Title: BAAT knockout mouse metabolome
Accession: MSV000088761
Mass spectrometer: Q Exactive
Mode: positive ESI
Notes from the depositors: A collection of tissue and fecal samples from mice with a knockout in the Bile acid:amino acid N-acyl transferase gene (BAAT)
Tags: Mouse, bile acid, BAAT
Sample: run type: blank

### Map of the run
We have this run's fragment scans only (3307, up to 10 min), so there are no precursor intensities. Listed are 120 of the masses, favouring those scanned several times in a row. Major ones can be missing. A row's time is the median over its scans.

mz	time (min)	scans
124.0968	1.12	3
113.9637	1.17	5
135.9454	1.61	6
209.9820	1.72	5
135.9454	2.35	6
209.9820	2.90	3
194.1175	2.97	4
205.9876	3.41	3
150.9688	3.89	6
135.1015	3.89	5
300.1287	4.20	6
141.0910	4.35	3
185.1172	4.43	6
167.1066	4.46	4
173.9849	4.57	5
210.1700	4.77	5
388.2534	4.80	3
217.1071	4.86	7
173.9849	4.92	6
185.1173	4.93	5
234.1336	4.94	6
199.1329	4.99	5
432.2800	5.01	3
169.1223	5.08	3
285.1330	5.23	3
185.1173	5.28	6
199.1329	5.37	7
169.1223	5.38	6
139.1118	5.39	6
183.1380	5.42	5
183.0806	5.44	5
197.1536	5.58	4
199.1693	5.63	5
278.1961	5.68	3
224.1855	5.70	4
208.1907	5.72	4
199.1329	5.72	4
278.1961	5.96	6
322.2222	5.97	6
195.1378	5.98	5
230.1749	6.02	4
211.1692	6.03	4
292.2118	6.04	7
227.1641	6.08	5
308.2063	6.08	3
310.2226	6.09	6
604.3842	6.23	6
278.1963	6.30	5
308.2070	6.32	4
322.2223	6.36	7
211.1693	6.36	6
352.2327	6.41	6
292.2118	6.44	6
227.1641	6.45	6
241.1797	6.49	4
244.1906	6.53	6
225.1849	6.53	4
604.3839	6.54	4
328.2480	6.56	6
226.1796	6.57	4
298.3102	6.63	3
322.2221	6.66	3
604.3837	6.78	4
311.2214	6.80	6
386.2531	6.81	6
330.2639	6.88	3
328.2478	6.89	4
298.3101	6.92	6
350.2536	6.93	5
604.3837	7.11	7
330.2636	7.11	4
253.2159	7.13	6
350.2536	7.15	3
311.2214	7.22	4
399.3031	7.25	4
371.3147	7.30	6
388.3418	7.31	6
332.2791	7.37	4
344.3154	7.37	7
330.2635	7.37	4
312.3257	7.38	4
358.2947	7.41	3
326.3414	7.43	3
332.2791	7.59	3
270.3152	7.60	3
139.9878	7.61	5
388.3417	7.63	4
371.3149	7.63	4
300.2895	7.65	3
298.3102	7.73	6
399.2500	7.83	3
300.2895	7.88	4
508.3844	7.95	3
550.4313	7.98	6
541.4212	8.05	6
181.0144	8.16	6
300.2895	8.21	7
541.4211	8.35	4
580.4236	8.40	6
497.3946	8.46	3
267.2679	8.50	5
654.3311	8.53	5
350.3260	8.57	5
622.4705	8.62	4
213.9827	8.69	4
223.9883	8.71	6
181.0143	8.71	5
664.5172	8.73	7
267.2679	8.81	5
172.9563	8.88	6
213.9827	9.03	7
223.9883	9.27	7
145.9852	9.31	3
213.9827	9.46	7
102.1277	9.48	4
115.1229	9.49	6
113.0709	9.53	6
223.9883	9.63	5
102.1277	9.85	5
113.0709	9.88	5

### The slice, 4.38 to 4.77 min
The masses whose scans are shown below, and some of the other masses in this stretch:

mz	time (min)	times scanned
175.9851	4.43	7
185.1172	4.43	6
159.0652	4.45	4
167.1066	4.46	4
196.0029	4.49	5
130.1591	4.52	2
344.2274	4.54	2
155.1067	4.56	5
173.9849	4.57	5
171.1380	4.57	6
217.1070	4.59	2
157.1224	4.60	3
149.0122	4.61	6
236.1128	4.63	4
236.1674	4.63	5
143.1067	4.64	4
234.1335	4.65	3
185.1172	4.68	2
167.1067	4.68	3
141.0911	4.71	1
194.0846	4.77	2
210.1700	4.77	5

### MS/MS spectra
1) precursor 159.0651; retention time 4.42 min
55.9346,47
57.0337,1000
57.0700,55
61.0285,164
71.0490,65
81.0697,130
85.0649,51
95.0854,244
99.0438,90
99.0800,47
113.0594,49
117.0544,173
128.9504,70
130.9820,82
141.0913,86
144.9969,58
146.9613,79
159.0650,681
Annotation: The ion is C7H11O4+.
Fragment ions:
  m/z 159.0650 C7H11O4+ (precursor)
  m/z 117.0544 C5H9O3+ (loss of C2H2O)
  m/z 113.0594 C6H9O2+ (loss of CH2O2)
  m/z 99.0438 C5H7O2+ (loss of C2H4O2)
  m/z 85.0649 C5H9O+ (loss of C2H2O3)
  m/z 81.0697 C6H9+ (loss of CH2O4)
  m/z 71.0490 C4H7O+ (loss of C3H4O3)
  m/z 61.0285 C2H5O2+ (loss of C5H6O2)
  m/z 57.0700 C4H9+
  m/z 57.0337 C3H5O+

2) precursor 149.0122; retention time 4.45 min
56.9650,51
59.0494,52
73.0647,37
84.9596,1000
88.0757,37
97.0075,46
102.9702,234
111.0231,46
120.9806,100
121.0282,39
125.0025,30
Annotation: Reads as calcium adduct ion (CaC3H9O4+).

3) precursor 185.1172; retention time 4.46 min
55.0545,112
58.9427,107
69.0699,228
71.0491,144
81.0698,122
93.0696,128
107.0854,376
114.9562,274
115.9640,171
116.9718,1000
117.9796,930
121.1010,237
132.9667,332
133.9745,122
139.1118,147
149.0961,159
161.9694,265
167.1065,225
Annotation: Likely formula C10H16O3 ([M+H]+, ion C10H17O3+). Much of the strong signal is not assigned to this ion.

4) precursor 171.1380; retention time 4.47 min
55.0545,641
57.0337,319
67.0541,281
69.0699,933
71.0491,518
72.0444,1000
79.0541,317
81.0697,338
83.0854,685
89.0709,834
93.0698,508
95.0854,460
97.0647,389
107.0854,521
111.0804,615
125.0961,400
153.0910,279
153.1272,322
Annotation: The ion is C10H19O2+.
Fragment ions:
  m/z 153.1272 C10H17O+ (loss of H2O)
  m/z 125.0961 C8H13O+ (loss of C2H6O)
  m/z 111.0804 C7H11O+ (loss of C3H8O)
  m/z 107.0854 C8H11+
  m/z 97.0647 C6H9O+ (loss of C4H10O)
  m/z 95.0854 C7H11+ (loss of C3H8O2)
  m/z 93.0698 C7H9+
  m/z 83.0854 C6H11+ (loss of C4H8O2)
  m/z 81.0697 C6H9+ (loss of C4H10O2)
  m/z 79.0541 C6H7+
  m/z 71.0491 C4H7O+
  m/z 69.0699 C5H9+
  m/z 67.0541 C5H7+
  m/z 57.0337 C3H5O+
  m/z 55.0545 C4H7+

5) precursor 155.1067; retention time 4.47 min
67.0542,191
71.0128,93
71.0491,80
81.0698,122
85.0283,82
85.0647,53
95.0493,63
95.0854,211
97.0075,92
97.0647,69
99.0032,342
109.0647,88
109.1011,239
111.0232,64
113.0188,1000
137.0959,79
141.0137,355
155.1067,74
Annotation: Likely formula C9H14O2 ([M+H]+, ion C9H15O2+). Much of the strong signal is not assigned to this ion.

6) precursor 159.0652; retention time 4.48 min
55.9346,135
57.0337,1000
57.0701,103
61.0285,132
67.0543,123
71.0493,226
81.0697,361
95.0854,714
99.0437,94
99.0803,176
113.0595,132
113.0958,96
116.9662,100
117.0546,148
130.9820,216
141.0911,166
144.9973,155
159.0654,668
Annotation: Likely formula C7H10O4 ([M+H]+, ion C7H11O4+).
Fragment ions:
  m/z 159.0654 C7H11O4+ (precursor)
  m/z 117.0546 C5H9O3+ (loss of C2H2O)
  m/z 113.0595 C6H9O2+ (loss of CH2O2)
  m/z 99.0437 C5H7O2+ (loss of C2H4O2)
  m/z 81.0697 C6H9+ (loss of CH2O4)
  m/z 71.0493 C4H7O+ (loss of C3H4O3)
  m/z 67.0543 C5H7+ (loss of C2H4O4)
  m/z 61.0285 C2H5O2+ (loss of C5H6O2)
  m/z 57.0701 C4H9+
  m/z 57.0337 C3H5O+

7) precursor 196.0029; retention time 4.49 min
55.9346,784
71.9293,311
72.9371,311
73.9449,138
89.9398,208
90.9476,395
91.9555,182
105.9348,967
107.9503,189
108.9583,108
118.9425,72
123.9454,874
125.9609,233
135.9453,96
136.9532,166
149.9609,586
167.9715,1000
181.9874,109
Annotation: Likely inorganic or metal-containing ion.

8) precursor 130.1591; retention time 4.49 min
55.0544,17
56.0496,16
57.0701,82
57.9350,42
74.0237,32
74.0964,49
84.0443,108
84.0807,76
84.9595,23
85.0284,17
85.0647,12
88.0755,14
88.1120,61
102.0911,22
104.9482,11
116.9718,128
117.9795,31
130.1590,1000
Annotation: The ion is C8H20N+.

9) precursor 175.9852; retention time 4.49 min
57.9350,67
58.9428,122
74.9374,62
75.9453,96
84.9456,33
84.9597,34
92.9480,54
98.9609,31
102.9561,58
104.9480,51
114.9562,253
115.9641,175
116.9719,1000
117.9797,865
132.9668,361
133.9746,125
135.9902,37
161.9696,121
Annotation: Likely inorganic or metal-containing ion.

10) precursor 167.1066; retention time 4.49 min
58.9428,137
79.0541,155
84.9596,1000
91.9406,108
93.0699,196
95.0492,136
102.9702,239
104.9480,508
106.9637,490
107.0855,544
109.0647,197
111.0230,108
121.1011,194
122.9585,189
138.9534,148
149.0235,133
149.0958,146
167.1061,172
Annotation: Elutes with scan 3, and the two masses fit one molecule, C10H16O3, as [M+H]+ there and [M+H-H2O]+ here. So this ion is probably C10H15O2+.

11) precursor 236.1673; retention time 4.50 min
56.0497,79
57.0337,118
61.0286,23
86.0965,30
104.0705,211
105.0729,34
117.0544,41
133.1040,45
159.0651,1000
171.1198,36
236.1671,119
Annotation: Fragments with one fitting formula: 104.0705 C4H10NO2+.

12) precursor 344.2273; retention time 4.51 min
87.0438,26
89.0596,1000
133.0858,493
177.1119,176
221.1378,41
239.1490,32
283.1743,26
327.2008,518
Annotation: [M+NH4]+ of C14H30O8: heptaethylene glycol, OCCOCCOCCOCCOCCOCCOCCO. Class: Organooxygen compounds.
Fragment ions:
  m/z 327.2008 C14H31O8+ (loss of NH3)
  m/z 177.1119 C8H17O4+
  m/z 133.0858 C6H13O3+
  m/z 89.0596 C4H9O2+
Ranked candidates for C14H30O8 [M+NH4]+:
  heptaethylene glycol, OCCOCCOCCOCCOCCOCCOCCO (0.96)
  none of these (0.04)

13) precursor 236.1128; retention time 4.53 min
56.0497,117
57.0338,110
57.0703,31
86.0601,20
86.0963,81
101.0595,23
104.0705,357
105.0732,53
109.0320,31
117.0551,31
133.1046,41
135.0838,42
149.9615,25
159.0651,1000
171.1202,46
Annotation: The ion is C9H18NO6+.
Fragment ions:
  m/z 159.0651 C7H11O4+ (loss of C2H7NO2)
  m/z 104.0705 C4H10NO2+
  m/z 86.0963 C5H12N+
  m/z 57.0338 C3H5O+
  m/z 56.0497 C3H6N+

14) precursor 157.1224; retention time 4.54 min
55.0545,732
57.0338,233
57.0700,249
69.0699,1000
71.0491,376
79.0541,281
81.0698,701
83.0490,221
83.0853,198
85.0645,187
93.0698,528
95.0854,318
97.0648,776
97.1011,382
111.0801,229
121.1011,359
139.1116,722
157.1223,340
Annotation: Level 4: C9H16O2 | [M+H]+.
Fragment ions:
  m/z 157.1223 C9H17O2+ (precursor)
  m/z 139.1116 C9H15O+ (loss of H2O)
  m/z 121.1011 C9H13+ (loss of 2 H2O)
  m/z 111.0801 C7H11O+ (loss of C2H6O)
  m/z 97.1011 C7H13+ (loss of C2H4O2)
  m/z 97.0648 C6H9O+ (loss of C3H8O)
  m/z 95.0854 C7H11+ (loss of C2H6O2)
  m/z 93.0698 C7H9+
  m/z 85.0645 C5H9O+ (loss of C4H8O)
  m/z 83.0853 C6H11+ (loss of C3H6O2)
  m/z 83.0490 C5H7O+ (loss of C4H10O)
  m/z 81.0698 C6H9+ (loss of C3H8O2)
  m/z 79.0541 C6H7+
  m/z 71.0491 C4H7O+ (loss of C5H10O)
  m/z 69.0699 C5H9+ (loss of C4H8O2)
  m/z 57.0700 C4H9+
  m/z 57.0338 C3H5O+
  m/z 55.0545 C4H7+

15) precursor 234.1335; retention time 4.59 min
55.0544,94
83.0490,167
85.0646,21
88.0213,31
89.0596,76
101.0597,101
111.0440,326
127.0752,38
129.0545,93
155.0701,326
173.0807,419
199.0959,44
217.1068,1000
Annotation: The ion is C10H20NO5+.
Fragment ions:
  m/z 217.1068 C10H17O5+ (loss of NH3)
  m/z 199.0959 C10H15O4+ (loss of H2O + NH3)
  m/z 173.0807 C8H13O4+ (loss of C2H7NO)
  m/z 155.0701 C8H11O3+
  m/z 129.0545 C6H9O3+
  m/z 111.0440 C6H7O2+
  m/z 101.0597 C5H9O2+
  m/z 89.0596 C4H9O2+
  m/z 83.0490 C5H7O+
  m/z 55.0544 C4H7+

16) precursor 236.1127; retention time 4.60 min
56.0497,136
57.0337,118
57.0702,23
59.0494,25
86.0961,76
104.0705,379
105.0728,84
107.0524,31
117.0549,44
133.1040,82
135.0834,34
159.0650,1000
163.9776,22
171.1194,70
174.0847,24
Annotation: The ion is C9H18NO6+.
Fragment ions:
  m/z 159.0650 C7H11O4+ (loss of C2H7NO2)
  m/z 117.0549 C5H9O3+
  m/z 57.0337 C3H5O+

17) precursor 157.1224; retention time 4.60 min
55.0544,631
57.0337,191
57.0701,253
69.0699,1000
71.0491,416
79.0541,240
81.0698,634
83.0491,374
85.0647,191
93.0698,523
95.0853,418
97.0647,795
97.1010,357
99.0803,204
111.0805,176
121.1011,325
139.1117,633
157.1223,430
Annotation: Likely formula C9H16O2 ([M+H]+, ion C9H17O2+).
Fragment ions:
  m/z 157.1223 C9H17O2+ (precursor)
  m/z 139.1117 C9H15O+ (loss of H2O)
  m/z 121.1011 C9H13+ (loss of 2 H2O)
  m/z 111.0805 C7H11O+ (loss of C2H6O)
  m/z 99.0803 C6H11O+ (loss of C3H6O)
  m/z 97.1010 C7H13+ (loss of C2H4O2)
  m/z 97.0647 C6H9O+ (loss of C3H8O)
  m/z 95.0853 C7H11+ (loss of C2H6O2)
  m/z 93.0698 C7H9+
  m/z 85.0647 C5H9O+ (loss of C4H8O)
  m/z 83.0491 C5H7O+ (loss of C4H10O)
  m/z 81.0698 C6H9+ (loss of C3H8O2)
  m/z 79.0541 C6H7+
  m/z 71.0491 C4H7O+ (loss of C5H10O)
  m/z 69.0699 C5H9+ (loss of C4H8O2)
  m/z 57.0701 C4H9+
  m/z 57.0337 C3H5O+
  m/z 55.0544 C4H7+
Ranked candidates for C9H16O2 [M+H]+:
  Delta-nonalactone, CCCCC1CCCC(=O)O1 (0.05)
  5-butan-2-yl-3-methyloxolan-2-one, CCC(C)C1CC(C)C(=O)O1 (0.04)
  3-methyl-6-propyloxan-2-one, CCCC1CCC(C)C(=O)O1 (0.04)
  7-ethyl-3-methyloxepan-2-one, CCC1CCCC(C)C(=O)O1 (0.04)
  none of these (0.83)

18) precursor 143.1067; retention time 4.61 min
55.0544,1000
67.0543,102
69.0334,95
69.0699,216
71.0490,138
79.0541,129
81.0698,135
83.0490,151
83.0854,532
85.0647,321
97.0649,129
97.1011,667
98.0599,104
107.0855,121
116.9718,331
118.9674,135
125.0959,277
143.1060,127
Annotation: Likely formula C8H14O2 ([M+H]+, ion C8H15O2+).
Fragment ions:
  m/z 143.1060 C8H15O2+ (precursor)
  m/z 125.0959 C8H13O+ (loss of H2O)
  m/z 107.0855 C8H11+ (loss of 2 H2O)
  m/z 97.1011 C7H13+ (loss of CH2O2)
  m/z 97.0649 C6H9O+ (loss of C2H6O)
  m/z 85.0647 C5H9O+ (loss of C3H6O)
  m/z 83.0854 C6H11+ (loss of C2H4O2)
  m/z 83.0490 C5H7O+ (loss of C3H8O)
  m/z 81.0698 C6H9+ (loss of C2H6O2)
  m/z 79.0541 C6H7+
  m/z 71.0490 C4H7O+ (loss of C4H8O)
  m/z 69.0699 C5H9+ (loss of C3H6O2)
  m/z 69.0334 C4H5O+ (loss of C4H10O)
  m/z 67.0543 C5H7+ (loss of C3H8O2)
  m/z 55.0544 C4H7+ (loss of C4H8O2)

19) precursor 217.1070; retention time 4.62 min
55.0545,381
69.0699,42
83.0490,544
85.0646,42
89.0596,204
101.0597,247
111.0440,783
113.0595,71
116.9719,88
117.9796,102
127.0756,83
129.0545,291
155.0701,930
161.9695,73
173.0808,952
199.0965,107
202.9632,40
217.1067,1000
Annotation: The ion is C10H17O5+.
Fragment ions:
  m/z 217.1067 C10H17O5+ (precursor)
  m/z 199.0965 C10H15O4+ (loss of H2O)
  m/z 173.0808 C8H13O4+ (loss of C2H4O)
  m/z 155.0701 C8H11O3+ (loss of C2H6O2)
  m/z 129.0545 C6H9O3+ (loss of C4H8O2)
  m/z 127.0756 C7H11O2+ (loss of C3H6O3)
  m/z 113.0595 C6H9O2+
  m/z 111.0440 C6H7O2+
  m/z 101.0597 C5H9O2+
  m/z 89.0596 C4H9O2+
  m/z 85.0646 C5H9O+
  m/z 83.0490 C5H7O+
  m/z 69.0699 C5H9+
  m/z 55.0545 C4H7+

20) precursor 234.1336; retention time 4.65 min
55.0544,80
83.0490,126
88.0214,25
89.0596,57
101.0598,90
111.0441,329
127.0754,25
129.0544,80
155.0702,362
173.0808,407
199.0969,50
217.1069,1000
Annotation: The ion is C10H20NO5+.
Fragment ions:
  m/z 217.1069 C10H17O5+ (loss of NH3)
  m/z 199.0969 C10H15O4+ (loss of H2O + NH3)
  m/z 173.0808 C8H13O4+ (loss of C2H7NO)
  m/z 155.0702 C8H11O3+
  m/z 129.0544 C6H9O3+
  m/z 111.0441 C6H7O2+
  m/z 101.0598 C5H9O2+
  m/z 89.0596 C4H9O2+
  m/z 83.0490 C5H7O+
  m/z 55.0544 C4H7+

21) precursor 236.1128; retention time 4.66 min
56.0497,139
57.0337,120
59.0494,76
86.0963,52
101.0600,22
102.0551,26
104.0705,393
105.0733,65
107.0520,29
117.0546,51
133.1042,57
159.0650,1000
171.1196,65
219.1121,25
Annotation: The ion is C9H18NO6+.
Fragment ions:
  m/z 159.0650 C7H11O4+ (loss of C2H7NO2)
  m/z 117.0546 C5H9O3+
  m/z 59.0494 C3H7O+
  m/z 57.0337 C3H5O+

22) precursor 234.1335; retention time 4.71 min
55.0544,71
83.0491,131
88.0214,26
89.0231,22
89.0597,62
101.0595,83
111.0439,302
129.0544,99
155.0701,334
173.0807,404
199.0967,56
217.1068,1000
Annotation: The ion is C10H20NO5+.
Fragment ions:
  m/z 217.1068 C10H17O5+ (loss of NH3)
  m/z 199.0967 C10H15O4+ (loss of H2O + NH3)
  m/z 173.0807 C8H13O4+ (loss of C2H7NO)
  m/z 155.0701 C8H11O3+
  m/z 129.0544 C6H9O3+
  m/z 111.0439 C6H7O2+
  m/z 101.0595 C5H9O2+
  m/z 89.0597 C4H9O2+
  m/z 83.0491 C5H7O+
  m/z 55.0544 C4H7+

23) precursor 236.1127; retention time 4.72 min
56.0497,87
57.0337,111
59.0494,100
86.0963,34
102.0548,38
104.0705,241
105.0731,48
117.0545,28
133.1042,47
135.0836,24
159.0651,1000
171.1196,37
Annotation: The ion is C9H18NO6+.
Fragment ions:
  m/z 159.0651 C7H11O4+ (loss of C2H7NO2)
  m/z 59.0494 C3H7O+
  m/z 57.0337 C3H5O+

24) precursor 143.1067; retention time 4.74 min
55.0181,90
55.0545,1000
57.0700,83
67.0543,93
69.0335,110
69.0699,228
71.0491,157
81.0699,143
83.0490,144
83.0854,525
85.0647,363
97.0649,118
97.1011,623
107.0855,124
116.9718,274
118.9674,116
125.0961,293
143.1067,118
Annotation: Likely formula C8H14O2 ([M+H]+, ion C8H15O2+).
Fragment ions:
  m/z 143.1067 C8H15O2+ (precursor)
  m/z 125.0961 C8H13O+ (loss of H2O)
  m/z 107.0855 C8H11+ (loss of 2 H2O)
  m/z 97.1011 C7H13+ (loss of CH2O2)
  m/z 97.0649 C6H9O+ (loss of C2H6O)
  m/z 85.0647 C5H9O+ (loss of C3H6O)
  m/z 83.0854 C6H11+ (loss of C2H4O2)
  m/z 83.0490 C5H7O+ (loss of C3H8O)
  m/z 81.0699 C6H9+ (loss of C2H6O2)
  m/z 71.0491 C4H7O+ (loss of C4H8O)
  m/z 69.0699 C5H9+ (loss of C3H6O2)
  m/z 69.0335 C4H5O+ (loss of C4H10O)
  m/z 67.0543 C5H7+ (loss of C3H8O2)
  m/z 57.0700 C4H9+ (loss of C4H6O2)
  m/z 55.0545 C4H7+ (loss of C4H8O2)
  m/z 55.0181 C3H3O+ (loss of C5H12O)

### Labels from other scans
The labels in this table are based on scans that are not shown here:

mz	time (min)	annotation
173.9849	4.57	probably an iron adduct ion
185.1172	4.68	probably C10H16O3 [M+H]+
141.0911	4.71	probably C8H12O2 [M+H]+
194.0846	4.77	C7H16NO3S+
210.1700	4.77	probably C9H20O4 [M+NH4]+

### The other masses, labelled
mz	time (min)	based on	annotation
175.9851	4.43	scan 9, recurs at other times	probably an inorganic or metal-containing ion (perhaps background, or a peak's tail)
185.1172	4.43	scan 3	probably C10H16O3 [M+H]+ (the spectrum may be mixed)
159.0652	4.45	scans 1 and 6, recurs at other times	probably C7H10O4 [M+H]+ (perhaps background, or a peak's tail)
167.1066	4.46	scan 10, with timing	probably [M+H-H2O]+ of the molecule that gives 185.1172 (C10H16O3)
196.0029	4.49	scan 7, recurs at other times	probably an inorganic or metal-containing ion (perhaps background, or a peak's tail)
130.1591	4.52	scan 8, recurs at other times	probably C8H20N+ (perhaps background, or a peak's tail)
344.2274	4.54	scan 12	heptaethylene glycol, C14H30O8 [M+NH4]+, usually a lab contaminant
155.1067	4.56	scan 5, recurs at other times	probably C9H14O2 [M+H]+ (the spectrum may be mixed) (perhaps background, or a peak's tail)
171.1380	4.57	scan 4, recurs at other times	C10H19O2+ (perhaps background, or a peak's tail)
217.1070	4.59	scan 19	C10H17O5+
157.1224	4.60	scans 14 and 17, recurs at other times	probably C9H16O2 [M+H]+ (perhaps background, or a peak's tail)
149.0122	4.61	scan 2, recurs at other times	probably a calcium adduct ion (perhaps background, or a peak's tail)
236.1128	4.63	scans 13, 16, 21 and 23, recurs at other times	C9H18NO6+ (perhaps background, or a peak's tail)
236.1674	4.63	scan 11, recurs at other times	not assigned (perhaps background, or a peak's tail)
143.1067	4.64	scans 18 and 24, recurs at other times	probably C8H14O2 [M+H]+ (perhaps background, or a peak's tail)
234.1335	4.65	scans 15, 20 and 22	C10H20NO5+
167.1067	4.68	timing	probably [M+H-H2O]+ of the molecule that gives 185.1172 (C10H16O3)

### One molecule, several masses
- At 4.43 min, 2 masses probably come from one molecule, C10H16O3: 185.1172 [M+H]+ and 167.1066 [M+H-H2O]+.
- At 4.68 min, 2 masses probably come from one molecule, C10H16O3: 185.1172 [M+H]+ and 167.1067 [M+H-H2O]+.